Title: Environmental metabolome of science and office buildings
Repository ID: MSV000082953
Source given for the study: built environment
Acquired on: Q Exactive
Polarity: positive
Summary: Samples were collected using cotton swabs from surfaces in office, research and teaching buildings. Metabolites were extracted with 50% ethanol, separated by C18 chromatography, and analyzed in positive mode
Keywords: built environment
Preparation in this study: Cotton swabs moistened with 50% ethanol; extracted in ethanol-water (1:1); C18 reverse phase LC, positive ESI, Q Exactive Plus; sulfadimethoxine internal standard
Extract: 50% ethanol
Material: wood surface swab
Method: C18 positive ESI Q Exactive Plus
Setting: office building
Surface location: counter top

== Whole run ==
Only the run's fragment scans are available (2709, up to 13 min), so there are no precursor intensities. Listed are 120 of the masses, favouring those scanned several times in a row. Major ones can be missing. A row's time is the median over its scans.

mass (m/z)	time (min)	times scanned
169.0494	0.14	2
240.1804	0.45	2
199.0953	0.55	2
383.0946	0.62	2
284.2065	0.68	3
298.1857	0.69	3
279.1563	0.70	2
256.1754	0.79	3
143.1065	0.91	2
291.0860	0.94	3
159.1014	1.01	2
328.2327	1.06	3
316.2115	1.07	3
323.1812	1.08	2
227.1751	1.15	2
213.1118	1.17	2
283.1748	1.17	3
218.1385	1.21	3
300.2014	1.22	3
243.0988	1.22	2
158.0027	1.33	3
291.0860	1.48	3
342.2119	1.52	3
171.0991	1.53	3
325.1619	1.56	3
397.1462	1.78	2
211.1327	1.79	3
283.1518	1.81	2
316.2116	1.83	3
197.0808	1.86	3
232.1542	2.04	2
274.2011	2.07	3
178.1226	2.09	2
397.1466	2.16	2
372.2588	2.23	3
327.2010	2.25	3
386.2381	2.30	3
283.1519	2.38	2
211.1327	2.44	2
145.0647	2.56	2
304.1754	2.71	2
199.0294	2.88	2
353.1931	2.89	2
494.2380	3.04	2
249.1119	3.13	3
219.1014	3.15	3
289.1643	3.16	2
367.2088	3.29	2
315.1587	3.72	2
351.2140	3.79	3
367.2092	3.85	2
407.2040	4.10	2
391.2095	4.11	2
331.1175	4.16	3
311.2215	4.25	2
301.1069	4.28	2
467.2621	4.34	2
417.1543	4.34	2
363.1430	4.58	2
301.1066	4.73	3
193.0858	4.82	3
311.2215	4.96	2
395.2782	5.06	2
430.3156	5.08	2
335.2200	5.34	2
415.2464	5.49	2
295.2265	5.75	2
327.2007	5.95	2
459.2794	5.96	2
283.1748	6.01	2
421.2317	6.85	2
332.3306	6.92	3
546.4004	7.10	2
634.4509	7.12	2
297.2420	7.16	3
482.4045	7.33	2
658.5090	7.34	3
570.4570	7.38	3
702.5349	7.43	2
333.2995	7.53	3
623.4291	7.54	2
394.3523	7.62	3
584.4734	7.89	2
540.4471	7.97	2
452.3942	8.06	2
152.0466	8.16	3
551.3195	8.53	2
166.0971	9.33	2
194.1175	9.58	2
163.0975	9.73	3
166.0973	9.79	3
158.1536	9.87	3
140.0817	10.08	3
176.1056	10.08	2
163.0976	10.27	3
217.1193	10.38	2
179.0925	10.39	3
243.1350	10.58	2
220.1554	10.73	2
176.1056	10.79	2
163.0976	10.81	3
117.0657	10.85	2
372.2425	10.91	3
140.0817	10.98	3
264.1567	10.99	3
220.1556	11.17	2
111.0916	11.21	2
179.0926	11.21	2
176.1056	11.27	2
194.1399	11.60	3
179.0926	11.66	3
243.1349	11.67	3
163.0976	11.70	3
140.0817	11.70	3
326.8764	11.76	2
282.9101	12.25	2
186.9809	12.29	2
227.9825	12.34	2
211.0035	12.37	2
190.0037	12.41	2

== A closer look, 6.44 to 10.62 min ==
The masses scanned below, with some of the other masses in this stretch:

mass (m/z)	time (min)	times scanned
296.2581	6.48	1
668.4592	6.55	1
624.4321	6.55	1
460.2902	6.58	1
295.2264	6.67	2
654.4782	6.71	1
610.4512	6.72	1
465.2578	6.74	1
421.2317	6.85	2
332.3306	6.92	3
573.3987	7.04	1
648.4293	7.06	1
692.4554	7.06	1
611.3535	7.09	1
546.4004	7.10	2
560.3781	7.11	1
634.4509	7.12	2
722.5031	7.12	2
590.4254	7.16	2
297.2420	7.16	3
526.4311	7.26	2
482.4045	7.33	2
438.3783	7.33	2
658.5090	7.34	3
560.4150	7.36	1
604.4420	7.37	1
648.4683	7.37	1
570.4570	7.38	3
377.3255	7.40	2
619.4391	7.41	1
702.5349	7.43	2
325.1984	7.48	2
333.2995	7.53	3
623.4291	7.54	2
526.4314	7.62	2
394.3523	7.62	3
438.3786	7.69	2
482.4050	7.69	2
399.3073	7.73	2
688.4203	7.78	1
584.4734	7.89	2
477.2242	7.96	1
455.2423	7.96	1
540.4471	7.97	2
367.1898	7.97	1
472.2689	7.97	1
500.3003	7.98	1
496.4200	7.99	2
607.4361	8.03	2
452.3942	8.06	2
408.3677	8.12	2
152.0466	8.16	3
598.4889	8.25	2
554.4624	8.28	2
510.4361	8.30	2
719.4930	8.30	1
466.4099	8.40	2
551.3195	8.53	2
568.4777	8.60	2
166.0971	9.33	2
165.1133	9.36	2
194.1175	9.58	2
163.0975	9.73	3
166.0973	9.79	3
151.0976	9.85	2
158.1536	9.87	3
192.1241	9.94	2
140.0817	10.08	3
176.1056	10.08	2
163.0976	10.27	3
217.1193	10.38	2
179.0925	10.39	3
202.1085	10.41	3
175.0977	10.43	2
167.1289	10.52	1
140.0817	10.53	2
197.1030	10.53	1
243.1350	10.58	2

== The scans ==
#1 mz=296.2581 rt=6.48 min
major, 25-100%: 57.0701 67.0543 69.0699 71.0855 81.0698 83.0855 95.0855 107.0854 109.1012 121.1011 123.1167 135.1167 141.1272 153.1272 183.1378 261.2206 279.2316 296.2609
The ion is C18H34NO2+.
Peak formulas, by exact mass: 296.2609 C18H34NO2+ precursor | 279.2316 C18H31O2+ (loss of NH3) | 261.2206 C18H29O+ (loss of H2O + NH3) | 183.1378 C11H19O2+ | 153.1272 C10H17O+ | 141.1272 C9H17O+ | 135.1167 C10H15+ | 123.1167 C9H15+ | 121.1011 C9H13+ | 109.1012 C8H13+ | 107.0854 C8H11+ | 95.0855 C7H11+ | 83.0855 C6H11+ | 81.0698 C6H9+ | 71.0855 C5H11+ | 69.0699 C5H9+ | 67.0543 C5H7+ | 57.0701 C4H9+

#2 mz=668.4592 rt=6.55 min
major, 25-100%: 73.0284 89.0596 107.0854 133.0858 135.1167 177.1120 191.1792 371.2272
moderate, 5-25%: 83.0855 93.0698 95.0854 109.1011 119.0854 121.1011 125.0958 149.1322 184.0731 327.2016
Candidate ion formulas, none certain: C33H66NO12+ 0.15. By mass alone: 149.1322 C11H17+, 135.1167 C10H15+, 133.0858 C6H13O3+, 125.0958 C8H13O+, 121.1011 C9H13+, 119.0854 C9H11+, 109.1011 C8H13+, 107.0854 C8H11+, 95.0854 C7H11+, 93.0698 C7H9+, 89.0596 C4H9O2+, 83.0855 C6H11+, 73.0284 C3H5O2+.

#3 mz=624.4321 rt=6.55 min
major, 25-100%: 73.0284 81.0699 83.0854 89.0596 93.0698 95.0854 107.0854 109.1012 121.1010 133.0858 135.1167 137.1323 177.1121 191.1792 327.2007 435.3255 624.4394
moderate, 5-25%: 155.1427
Candidate ion formulas, none certain: C31H62NO11+ 0.42. By mass alone: 155.1427 C10H19O+, 137.1323 C10H17+, 135.1167 C10H15+, 133.0858 C6H13O3+, 121.1010 C9H13+, 109.1012 C8H13+, 107.0854 C8H11+, 95.0854 C7H11+, 93.0698 C7H9+, 89.0596 C4H9O2+, 83.0854 C6H11+, 81.0699 C6H9+, 73.0284 C3H5O2+.

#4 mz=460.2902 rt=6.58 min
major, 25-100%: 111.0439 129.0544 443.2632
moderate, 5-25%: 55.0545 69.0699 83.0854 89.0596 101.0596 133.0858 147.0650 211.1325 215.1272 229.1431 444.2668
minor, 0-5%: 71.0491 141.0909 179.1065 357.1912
Ion C23H42NO8+, likely [M+NH4]+ of C23H38O8; structure open.
Peak formulas, by exact mass: 443.2632 C23H39O8+ (loss of NH3) | 229.1431 C12H21O4+ | 215.1272 C11H19O4+ | 211.1325 C12H19O3+ | 179.1065 C11H15O2+ | 147.0650 C6H11O4+ | 133.0858 C6H13O3+ | 129.0544 C6H9O3+ | 111.0439 C6H7O2+ | 101.0596 C5H9O2+ | 89.0596 C4H9O2+ | 83.0854 C6H11+ | 69.0699 C5H9+ | 55.0545 C4H7+
Structure candidates for C23H38O8 [M+NH4]+, most likely first: CC1(C)COC(=O)CCCCC(=O)OCCCCCCOC(=O)CCCCC(=O)OC1 (0.26) | CC1(C)CCOC(=O)CCCCC(=O)OCC(C)(C)COC(=O)CCCCC(=O)OC1 (in silico) (0.12) | other (0.62)

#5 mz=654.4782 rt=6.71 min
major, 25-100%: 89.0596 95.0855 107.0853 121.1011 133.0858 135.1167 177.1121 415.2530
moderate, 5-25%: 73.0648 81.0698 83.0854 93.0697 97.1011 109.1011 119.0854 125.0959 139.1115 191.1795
Tentative composition C33H68NO11+.
Peak formulas, by exact mass: 415.2530 C18H39O10+ | 191.1795 C14H23+ | 177.1121 C8H17O4+ | 139.1115 C9H15O+ | 135.1167 C10H15+ | 133.0858 C6H13O3+ | 125.0959 C8H13O+ | 121.1011 C9H13+ | 119.0854 C9H11+ | 109.1011 C8H13+ | 107.0853 C8H11+ | 97.1011 C7H13+ | 95.0855 C7H11+ | 93.0697 C7H9+ | 89.0596 C4H9O2+ | 83.0854 C6H11+ | 81.0698 C6H9+ | 73.0648 C4H9O+

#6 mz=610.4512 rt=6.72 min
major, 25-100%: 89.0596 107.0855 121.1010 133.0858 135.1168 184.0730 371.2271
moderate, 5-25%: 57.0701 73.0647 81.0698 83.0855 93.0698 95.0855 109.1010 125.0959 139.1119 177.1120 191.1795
Candidate ion formulas, none certain: C31H64NO10+ 0.52. The first would be C31H60O10 as [M+NH4]+. If C31H64NO10+: fragment formulas: 371.2271 C16H35O9+, 191.1795 C14H23+, 177.1120 C8H17O4+, 139.1119 C9H15O+, 135.1168 C10H15+, 133.0858 C6H13O3+, 125.0959 C8H13O+, 121.1010 C9H13+, 109.1010 C8H13+, 107.0855 C8H11+, 95.0855 C7H11+, 93.0698 C7H9+, 89.0596 C4H9O2+, 83.0855 C6H11+, 81.0698 C6H9+, 73.0647 C4H9O+, 57.0701 C4H9+.

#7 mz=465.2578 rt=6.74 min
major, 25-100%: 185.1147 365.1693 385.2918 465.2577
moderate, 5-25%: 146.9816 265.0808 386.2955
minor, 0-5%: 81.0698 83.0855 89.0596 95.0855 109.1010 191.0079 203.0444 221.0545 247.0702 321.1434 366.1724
Ion C20H43NaO8P+, likely [M+Na]+ of C20H43O8P; structure open. Likely class: Organic phosphoric acids and derivatives.
Peak formulas, by exact mass: 465.2577 C20H43NaO8P+ precursor | 385.2918 C20H42NaO5+ (loss of HPO3) | 365.1693 C14H31NaO7P+ | 321.1434 C12H27NaO6P+ | 265.0808 C8H19NaO6P+ | 185.1147 C8H18NaO3+ | 146.9816 C2H5NaO4P+ | 95.0855 C7H11+ | 89.0596 C4H9O2+ | 81.0698 C6H9+
Structure candidates for C20H43O8P [M+Na]+, most likely first: CCCCOCCOCCOP(=O)(OCCOCCCC)OCCOCCCC (in silico) (0.17) | CCCCCCCCCCCCOCCOCCOCCOCCOP(=O)(O)O (0.03) | other (0.80)

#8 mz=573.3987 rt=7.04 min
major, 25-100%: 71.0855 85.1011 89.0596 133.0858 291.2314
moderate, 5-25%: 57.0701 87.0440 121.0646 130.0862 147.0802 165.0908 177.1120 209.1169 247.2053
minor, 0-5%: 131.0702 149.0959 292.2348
[M+H]+ of C31H56O9; a weak lead is CCCCCCCCCc1ccc(OCCOCCOCCOCCOCCOCCOCCOCCO)cc1 or something close to it. Likely class: Phenol ethers.
Peak formulas, by exact mass: 291.2314 C19H31O2+ | 247.2053 C17H27O+ | 209.1169 C12H17O3+ | 165.0908 C10H13O2+ | 147.0802 C10H11O+ | 131.0702 C6H11O3+ | 121.0646 C8H9O+ | 87.0440 C4H7O2+ | 85.1011 C6H13+ | 71.0855 C5H11+ | 57.0701 C4H9+
Structure candidates for C31H56O9 [M+H]+, most likely first: CCCCCCCCCc1ccc(OCCOCCOCCOCCOCCOCCOCCOCCO)cc1 (0.25) | CCCCCCC(C)(C)c1ccc(OCCOCCOCCOCCOCCOCCOCCOCCO)cc1 (0.06) | CCC(C)CCC(CC)c1ccc(OCCOCCOCCOCCOCCOCCOCCOCCO)cc1 (0.03) | other (0.66)

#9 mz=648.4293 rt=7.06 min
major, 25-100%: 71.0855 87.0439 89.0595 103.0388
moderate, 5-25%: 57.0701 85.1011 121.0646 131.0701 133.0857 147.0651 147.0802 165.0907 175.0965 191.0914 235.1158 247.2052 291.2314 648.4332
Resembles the [M+NH4]+ spectrum of Nonoxynol-9 (CCCCCCCCCc1ccc(OCCOCCOCCOCCOCCOCCOCCOCCOCCO)cc1, m/z 634.4525); the precursor differs by +O -H2. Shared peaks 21, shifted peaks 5. Formula C33H58O11, [M+NH4]+. Likely change: CH2 oxidized to a carbonyl. The scaffold is a hypothesis.
Peak formulas, by exact mass: 648.4332 C33H62NO11+ precursor | 291.2314 C19H31O2+ | 247.2052 C17H27O+ | 191.0914 C8H15O5+ | 175.0965 C8H15O4+ | 165.0907 C10H13O2+ | 147.0802 C10H11O+ | 147.0651 C6H11O4+ | 133.0857 C6H13O3+ | 131.0701 C6H11O3+ | 121.0646 C8H9O+ | 103.0388 C4H7O3+ | 89.0595 C4H9O2+ | 87.0439 C4H7O2+ | 85.1011 C6H13+ | 71.0855 C5H11+ | 57.0701 C4H9+

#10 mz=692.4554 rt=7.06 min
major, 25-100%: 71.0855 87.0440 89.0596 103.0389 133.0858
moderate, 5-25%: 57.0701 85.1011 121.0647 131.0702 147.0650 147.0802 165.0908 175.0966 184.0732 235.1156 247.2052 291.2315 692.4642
[M+NH4]+ of C35H62O12; a weak lead is CCCCCCCCCc1ccc(OCCOCCOCCOCCOCCOCCOCCOCCOCCOCC(=O)O)cc1 or something close to it.
Peak formulas, by exact mass: 692.4642 C35H66NO12+ precursor | 291.2315 C19H31O2+ | 247.2052 C17H27O+ | 175.0966 C8H15O4+ | 165.0908 C10H13O2+ | 147.0802 C10H11O+ | 147.0650 C6H11O4+ | 133.0858 C6H13O3+ | 131.0702 C6H11O3+ | 121.0647 C8H9O+ | 103.0389 C4H7O3+ | 89.0596 C4H9O2+ | 87.0440 C4H7O2+ | 85.1011 C6H13+ | 71.0855 C5H11+ | 57.0701 C4H9+
Structure candidates for C35H62O12 [M+NH4]+, most likely first: CCCCCCCCCc1ccc(OCCOCCOCCOCCOCCOCCOCCOCCOCCOCC(=O)O)cc1 (0.42) | CCC(C)CCC(CC)c1ccc(OCCOCCOCCOCCOCCOCCOCCOCCOCCOCC(=O)O)cc1 (0.06) | other (0.52)

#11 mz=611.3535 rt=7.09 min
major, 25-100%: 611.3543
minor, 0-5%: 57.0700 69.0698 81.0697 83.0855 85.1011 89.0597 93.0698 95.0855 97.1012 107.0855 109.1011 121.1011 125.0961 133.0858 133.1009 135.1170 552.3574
Elutes with scan 8, and the two masses fit one molecule, C31H56O9, as [M+H]+ there and [M+K]+ here. Going by this scan only: Candidate ion formulas, none certain: C31H51N2O10+ 0.71. If C31H51N2O10+: fragment formulas: 135.1170 C10H15+, 133.1009 C10H13+, 133.0858 C6H13O3+, 125.0961 C8H13O+, 121.1011 C9H13+, 109.1011 C8H13+, 107.0855 C8H11+, 97.1012 C7H13+, 95.0855 C7H11+, 93.0698 C7H9+, 89.0597 C4H9O2+, 85.1011 C6H13+, 83.0855 C6H11+, 81.0697 C6H9+, 69.0698 C5H9+, 57.0700 C4H9+.

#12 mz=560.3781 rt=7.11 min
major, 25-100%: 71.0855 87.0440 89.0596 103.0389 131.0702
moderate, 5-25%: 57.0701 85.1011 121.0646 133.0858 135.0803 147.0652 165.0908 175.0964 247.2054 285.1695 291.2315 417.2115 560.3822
[M+NH4]+ of C29H50O9; a weak lead is CCCCCCCCCc1ccc(OCCOCCOCCOCCOCCOCCOCC(=O)O)cc1 or something close to it.
Peak formulas, by exact mass: 560.3822 C29H54NO9+ precursor | 417.2115 C20H33O9+ | 291.2315 C19H31O2+ | 285.1695 C15H25O5+ | 247.2054 C17H27O+ | 175.0964 C8H15O4+ | 165.0908 C10H13O2+ | 147.0652 C6H11O4+ | 135.0803 C9H11O+ | 133.0858 C6H13O3+ | 131.0702 C6H11O3+ | 121.0646 C8H9O+ | 103.0389 C4H7O3+ | 89.0596 C4H9O2+ | 87.0440 C4H7O2+ | 85.1011 C6H13+ | 71.0855 C5H11+ | 57.0701 C4H9+
Structure candidates for C29H50O9 [M+NH4]+, most likely first: CCCCCCCCCc1ccc(OCCOCCOCCOCCOCCOCCOCC(=O)O)cc1 (0.36) | CCC(C)CCC(CC)c1ccc(OCCOCCOCCOCCOCCOCCOCC(=O)O)cc1 (0.08) | other (0.56)

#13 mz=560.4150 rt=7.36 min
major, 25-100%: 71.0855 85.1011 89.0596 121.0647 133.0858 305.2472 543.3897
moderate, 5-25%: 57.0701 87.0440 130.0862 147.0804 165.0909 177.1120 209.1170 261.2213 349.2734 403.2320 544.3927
The ion is C30H58NO8+.
Peak formulas, by exact mass: 543.3897 C30H55O8+ (loss of NH3) | 403.2320 C20H35O8+ | 305.2472 C20H33O2+ | 261.2213 C18H29O+ | 209.1170 C12H17O3+ | 165.0909 C10H13O2+ | 147.0804 C10H11O+ | 121.0647 C8H9O+ | 87.0440 C4H7O2+ | 85.1011 C6H13+ | 71.0855 C5H11+ | 57.0701 C4H9+

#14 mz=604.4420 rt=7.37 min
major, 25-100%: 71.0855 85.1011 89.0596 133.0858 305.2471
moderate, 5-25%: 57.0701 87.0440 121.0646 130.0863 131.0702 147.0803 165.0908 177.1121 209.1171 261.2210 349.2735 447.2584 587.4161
The ion is C32H62NO9+. Likely class: Phenol ethers.
Peak formulas, by exact mass: 587.4161 C32H59O9+ (loss of NH3) | 447.2584 C22H39O9+ | 305.2471 C20H33O2+ | 261.2210 C18H29O+ | 209.1171 C12H17O3+ | 165.0908 C10H13O2+ | 147.0803 C10H11O+ | 131.0702 C6H11O3+ | 121.0646 C8H9O+ | 87.0440 C4H7O2+ | 85.1011 C6H13+ | 71.0855 C5H11+ | 57.0701 C4H9+

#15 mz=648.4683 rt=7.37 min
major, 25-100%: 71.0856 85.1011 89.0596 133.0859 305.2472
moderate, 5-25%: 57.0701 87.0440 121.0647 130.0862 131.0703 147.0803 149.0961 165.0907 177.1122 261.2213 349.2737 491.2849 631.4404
The ion is C34H66NO10+.
Peak formulas, by exact mass: 631.4404 C34H63O10+ (loss of NH3) | 491.2849 C24H43O10+ | 349.2737 C22H37O3+ | 305.2472 C20H33O2+ | 261.2213 C18H29O+ | 165.0907 C10H13O2+ | 149.0961 C10H13O+ | 147.0803 C10H11O+ | 131.0703 C6H11O3+ | 121.0647 C8H9O+ | 87.0440 C4H7O2+ | 85.1011 C6H13+ | 71.0856 C5H11+ | 57.0701 C4H9+

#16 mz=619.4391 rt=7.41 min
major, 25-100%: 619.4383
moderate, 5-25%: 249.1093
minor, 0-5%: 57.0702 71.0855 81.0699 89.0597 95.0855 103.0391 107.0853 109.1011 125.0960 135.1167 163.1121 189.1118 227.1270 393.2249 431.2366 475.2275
Ion C31H64NaO10+, likely [M+Na]+ of C31H64O10; structure open. Likely class: Organooxygen compounds. This ion alone may not settle the call.
Peak formulas, by exact mass: 619.4383 C31H64NaO10+ precursor | 227.1270 C12H19O4+ | 189.1118 C9H17O4+ | 163.1121 C11H15O+ | 135.1167 C10H15+ | 125.0960 C8H13O+ | 109.1011 C8H13+ | 107.0853 C8H11+ | 103.0391 C4H7O3+ | 95.0855 C7H11+ | 89.0597 C4H9O2+ | 81.0699 C6H9+ | 71.0855 C5H11+ | 57.0702 C4H9+

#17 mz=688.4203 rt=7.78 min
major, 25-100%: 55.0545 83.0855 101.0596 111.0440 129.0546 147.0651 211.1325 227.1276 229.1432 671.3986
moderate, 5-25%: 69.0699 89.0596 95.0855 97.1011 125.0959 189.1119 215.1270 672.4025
By mass alone: 147.0651 C6H11O4+, 129.0546 C6H9O3+, 125.0959 C8H13O+, 111.0440 C6H7O2+, 101.0596 C5H9O2+, 97.1011 C7H13+, 95.0855 C7H11+, 89.0596 C4H9O2+, 83.0855 C6H11+, 69.0699 C5H9+, 55.0545 C4H7+.

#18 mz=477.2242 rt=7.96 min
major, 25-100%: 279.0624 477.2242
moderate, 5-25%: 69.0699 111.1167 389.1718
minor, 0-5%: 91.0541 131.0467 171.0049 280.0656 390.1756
[M+Na]+ of C27H34O6; a weak lead is CC(C)C(=O)OCC(C)(C)C(OC(=O)c1ccccc1C(=O)OCc1ccccc1)C(C)C or something close to it. Likely class: Benzene and substituted derivatives.
Peak formulas, by exact mass: 477.2242 C27H34NaO6+ precursor | 389.1718 C23H26NaO4+ (loss of C4H8O2) | 279.0624 C15H12NaO4+ | 111.1167 C8H15+ | 91.0541 C7H7+ | 69.0699 C5H9+

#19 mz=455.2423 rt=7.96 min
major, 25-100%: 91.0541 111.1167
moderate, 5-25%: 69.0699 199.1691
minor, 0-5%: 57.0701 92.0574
Elutes with scan 18, and together they fit one molecule, C27H34O6, as [M+Na]+ there and [M+H]+ here. So this ion is probably C27H35O6+.
Peak formulas, by exact mass: 199.1691 C12H23O2+ | 111.1167 C8H15+ | 91.0541 C7H7+ | 69.0699 C5H9+

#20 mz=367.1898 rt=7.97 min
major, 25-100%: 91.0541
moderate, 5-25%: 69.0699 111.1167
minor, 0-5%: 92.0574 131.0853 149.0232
The ion is C23H27O4+. Likely class: Benzene and substituted derivatives.
Peak formulas, by exact mass: 111.1167 C8H15+ | 91.0541 C7H7+ | 69.0699 C5H9+

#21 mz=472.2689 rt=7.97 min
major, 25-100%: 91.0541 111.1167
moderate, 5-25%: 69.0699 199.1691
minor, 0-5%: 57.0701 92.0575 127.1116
Appears at about the same time as scan 18, and the two masses fit one molecule, C27H34O6, as [M+Na]+ there and [M+NH4]+ here. So this ion is probably C27H38NO6+.
Peak formulas, by exact mass: 199.1691 C12H23O2+ | 111.1167 C8H15+ | 91.0541 C7H7+ | 69.0699 C5H9+

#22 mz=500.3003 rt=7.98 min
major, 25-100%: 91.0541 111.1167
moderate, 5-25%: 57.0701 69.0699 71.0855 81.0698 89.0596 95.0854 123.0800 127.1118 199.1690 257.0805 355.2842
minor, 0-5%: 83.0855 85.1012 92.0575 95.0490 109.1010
Ion C29H42NO6+, likely [M+NH4]+ of C29H38O6; structure open.
Peak formulas, by exact mass: 257.0805 C15H13O4+ | 199.1690 C12H23O2+ | 127.1118 C8H15O+ | 123.0800 C8H11O+ | 111.1167 C8H15+ | 95.0854 C7H11+ | 95.0490 C6H7O+ | 91.0541 C7H7+ | 85.1012 C6H13+ | 83.0855 C6H11+ | 81.0698 C6H9+ | 71.0855 C5H11+ | 69.0699 C5H9+ | 57.0701 C4H9+

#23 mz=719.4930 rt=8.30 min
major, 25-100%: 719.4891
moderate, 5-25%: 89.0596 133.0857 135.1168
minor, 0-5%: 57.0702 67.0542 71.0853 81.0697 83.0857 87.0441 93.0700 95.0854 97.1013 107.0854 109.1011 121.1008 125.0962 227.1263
Tentative composition C36H72NaO12+. This ion alone may not settle the call.
Peak formulas, by exact mass: 719.4891 C36H72NaO12+ precursor | 135.1168 C10H15+ | 133.0857 C6H13O3+ | 125.0962 C8H13O+ | 121.1008 C9H13+ | 109.1011 C8H13+ | 107.0854 C8H11+ | 97.1013 C7H13+ | 95.0854 C7H11+ | 93.0700 C7H9+ | 89.0596 C4H9O2+ | 87.0441 C4H7O2+ | 83.0857 C6H11+ | 81.0697 C6H9+ | 71.0853 C5H11+ | 67.0542 C5H7+ | 57.0702 C4H9+

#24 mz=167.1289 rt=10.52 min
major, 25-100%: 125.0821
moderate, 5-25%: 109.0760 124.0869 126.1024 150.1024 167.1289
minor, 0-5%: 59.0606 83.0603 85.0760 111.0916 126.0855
The ion is C8H15N4+.
Peak formulas, by exact mass: 167.1289 C8H15N4+ precursor | 150.1024 C8H12N3+ (loss of NH3) | 126.1024 C6H12N3+ (loss of C2H3N) | 125.0821 C5H9N4+ (loss of C3H6) | 124.0869 C6H10N3+ (loss of C2H5N) | 109.0760 C6H9N2+ (loss of C2H6N2) | 83.0603 C4H7N2+ (loss of C4H8N2) | 59.0606 C2H7N2+

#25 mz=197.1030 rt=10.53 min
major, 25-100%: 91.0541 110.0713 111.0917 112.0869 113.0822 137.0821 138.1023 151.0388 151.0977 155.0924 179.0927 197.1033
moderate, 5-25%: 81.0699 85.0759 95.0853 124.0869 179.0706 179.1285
The ion is C8H13N4O2+.
Peak formulas, by exact mass: 197.1033 C8H13N4O2+ precursor | 179.0927 C8H11N4O+ (loss of H2O) | 155.0924 C6H11N4O+ (loss of C2H2O) | 151.0977 C7H11N4+ (loss of CH2O2) | 138.1023 C7H12N3+ (loss of CHNO2) | 137.0821 C6H9N4+ (loss of C2H4O2) | 124.0869 C6H10N3+ (loss of C2H3NO2) | 113.0822 C4H9N4+ (loss of C4H4O2) | 112.0869 C5H10N3+ (loss of C3H3NO2) | 111.0917 C6H11N2+ (loss of C2H2N2O2) | 110.0713 C5H8N3+ (loss of C3H5NO2) | 85.0759 C4H9N2+ | 81.0699 C6H9+

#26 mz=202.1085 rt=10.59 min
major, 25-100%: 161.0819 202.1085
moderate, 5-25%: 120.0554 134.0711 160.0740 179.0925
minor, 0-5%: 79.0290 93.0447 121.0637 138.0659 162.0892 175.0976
The ion is C10H12N5+.
Peak formulas, by exact mass: 202.1085 C10H12N5+ precursor | 161.0819 C8H9N4+ (loss of C2H3N) | 134.0711 C7H8N3+ (loss of C3H4N2) | 120.0554 C6H6N3+ (loss of C4H6N2) | 93.0447 C5H5N2+

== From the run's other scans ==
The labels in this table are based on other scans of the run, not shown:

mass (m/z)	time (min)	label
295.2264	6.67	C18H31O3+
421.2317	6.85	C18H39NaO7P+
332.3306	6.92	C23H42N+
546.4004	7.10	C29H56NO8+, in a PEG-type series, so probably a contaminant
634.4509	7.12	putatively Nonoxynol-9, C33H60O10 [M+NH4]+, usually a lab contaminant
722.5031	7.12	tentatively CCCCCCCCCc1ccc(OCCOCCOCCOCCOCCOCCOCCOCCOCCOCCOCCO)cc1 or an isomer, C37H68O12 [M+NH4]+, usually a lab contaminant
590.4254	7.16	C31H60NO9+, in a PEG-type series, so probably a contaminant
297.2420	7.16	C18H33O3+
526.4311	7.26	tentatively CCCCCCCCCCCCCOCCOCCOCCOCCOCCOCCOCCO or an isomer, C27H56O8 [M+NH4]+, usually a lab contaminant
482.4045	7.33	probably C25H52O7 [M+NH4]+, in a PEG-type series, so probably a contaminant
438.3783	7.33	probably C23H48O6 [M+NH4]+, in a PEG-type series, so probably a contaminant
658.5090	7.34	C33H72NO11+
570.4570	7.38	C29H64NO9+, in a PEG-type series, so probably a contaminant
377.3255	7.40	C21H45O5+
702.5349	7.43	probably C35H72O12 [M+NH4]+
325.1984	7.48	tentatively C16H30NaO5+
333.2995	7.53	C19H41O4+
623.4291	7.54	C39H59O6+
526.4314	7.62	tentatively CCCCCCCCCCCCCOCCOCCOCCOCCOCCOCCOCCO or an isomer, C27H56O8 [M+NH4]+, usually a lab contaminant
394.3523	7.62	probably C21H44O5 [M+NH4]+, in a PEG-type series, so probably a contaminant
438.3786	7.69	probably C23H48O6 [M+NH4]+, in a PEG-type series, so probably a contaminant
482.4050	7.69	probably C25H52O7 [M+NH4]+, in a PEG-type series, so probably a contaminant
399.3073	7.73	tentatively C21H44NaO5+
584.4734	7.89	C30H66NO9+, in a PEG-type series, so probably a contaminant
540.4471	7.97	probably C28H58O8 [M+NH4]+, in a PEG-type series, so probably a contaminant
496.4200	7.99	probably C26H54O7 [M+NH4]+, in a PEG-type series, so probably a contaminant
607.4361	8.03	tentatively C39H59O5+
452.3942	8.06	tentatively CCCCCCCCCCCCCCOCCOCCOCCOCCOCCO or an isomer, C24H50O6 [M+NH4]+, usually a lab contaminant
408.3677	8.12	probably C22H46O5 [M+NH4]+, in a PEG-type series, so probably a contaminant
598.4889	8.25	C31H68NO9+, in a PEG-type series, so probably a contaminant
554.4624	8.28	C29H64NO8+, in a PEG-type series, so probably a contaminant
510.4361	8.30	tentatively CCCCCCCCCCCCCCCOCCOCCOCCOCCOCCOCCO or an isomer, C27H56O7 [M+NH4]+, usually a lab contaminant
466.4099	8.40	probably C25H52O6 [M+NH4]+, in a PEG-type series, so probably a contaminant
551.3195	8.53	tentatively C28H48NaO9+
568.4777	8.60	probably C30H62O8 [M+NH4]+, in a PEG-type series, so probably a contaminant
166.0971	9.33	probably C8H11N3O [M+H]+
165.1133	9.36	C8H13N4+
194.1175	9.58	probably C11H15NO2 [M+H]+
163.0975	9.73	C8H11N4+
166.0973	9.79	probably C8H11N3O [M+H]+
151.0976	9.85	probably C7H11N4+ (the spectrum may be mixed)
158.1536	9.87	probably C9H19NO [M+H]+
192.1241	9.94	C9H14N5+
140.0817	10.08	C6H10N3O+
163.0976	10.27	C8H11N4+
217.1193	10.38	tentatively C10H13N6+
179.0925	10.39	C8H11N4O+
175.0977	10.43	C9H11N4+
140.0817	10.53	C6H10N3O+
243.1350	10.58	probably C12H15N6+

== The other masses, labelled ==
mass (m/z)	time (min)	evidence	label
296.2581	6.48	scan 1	C18H34NO2+
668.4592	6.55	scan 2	unknown
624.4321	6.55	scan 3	unknown
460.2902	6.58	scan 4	probably C23H38O8 [M+NH4]+
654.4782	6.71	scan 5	tentatively C33H68NO11+
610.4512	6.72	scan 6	unknown
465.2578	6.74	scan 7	probably C20H43O8P [M+Na]+
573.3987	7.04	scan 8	tentatively CCCCCCCCCc1ccc(OCCOCCOCCOCCOCCOCCOCCOCCO)cc1 or an isomer, C31H56O9 [M+H]+, usually a lab contaminant
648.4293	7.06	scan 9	probably C33H58O11 [M+NH4]+, in a PEG-type series, so probably a contaminant
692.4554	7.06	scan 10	tentatively CCCCCCCCCc1ccc(OCCOCCOCCOCCOCCOCCOCCOCCOCCOCC(=O)O)cc1 or an isomer, C35H62O12 [M+NH4]+, usually a lab contaminant
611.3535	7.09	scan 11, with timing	probably [M+K]+ of the molecule that gives 573.3987 (tentatively CCCCCCCCCc1ccc(OCCOCCOCCOCCOCCOCCOCCOCCO)cc1 or an isomer), usually a lab contaminant
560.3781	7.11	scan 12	tentatively CCCCCCCCCc1ccc(OCCOCCOCCOCCOCCOCCOCC(=O)O)cc1 or an isomer, C29H50O9 [M+NH4]+, usually a lab contaminant
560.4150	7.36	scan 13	C30H58NO8+
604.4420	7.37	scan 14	C32H62NO9+
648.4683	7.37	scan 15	C34H66NO10+
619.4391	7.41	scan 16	probably C31H64O10 [M+Na]+
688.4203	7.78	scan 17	unknown
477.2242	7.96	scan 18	tentatively CC(C)C(=O)OCC(C)(C)C(OC(=O)c1ccccc1C(=O)OCc1ccccc1)C(C)C or an isomer, C27H34O6 [M+Na]+, usually a lab contaminant
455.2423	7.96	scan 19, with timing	probably [M+H]+ of the molecule that gives 477.2242 (C27H34O6), usually a lab contaminant
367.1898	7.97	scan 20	C23H27O4+
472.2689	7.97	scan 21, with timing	probably [M+NH4]+ of the molecule that gives 477.2242 (C27H34O6), usually a lab contaminant
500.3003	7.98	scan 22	probably C29H38O6 [M+NH4]+
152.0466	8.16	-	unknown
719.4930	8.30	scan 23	tentatively C36H72NaO12+
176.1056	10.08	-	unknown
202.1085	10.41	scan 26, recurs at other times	C10H12N5+ (perhaps background, or a peak's tail)
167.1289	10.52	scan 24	C8H15N4+
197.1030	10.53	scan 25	C8H13N4O2+

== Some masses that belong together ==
- At 7.04 min, 2 masses probably come from one molecule, tentatively CCCCCCCCCc1ccc(OCCOCCOCCOCCOCCOCCOCCOCCO)cc1 or an isomer (C31H56O9), usually a lab contaminant: 573.3987 [M+H]+ and 611.3535 [M+K]+.
- At 7.96 min, 3 masses probably come from one molecule, tentatively CC(C)C(=O)OCC(C)(C)C(OC(=O)c1ccccc1C(=O)OCc1ccccc1)C(C)C or an isomer (C27H34O6), usually a lab contaminant: 477.2242 [M+Na]+, 455.2423 [M+H]+ and 472.2689 [M+NH4]+.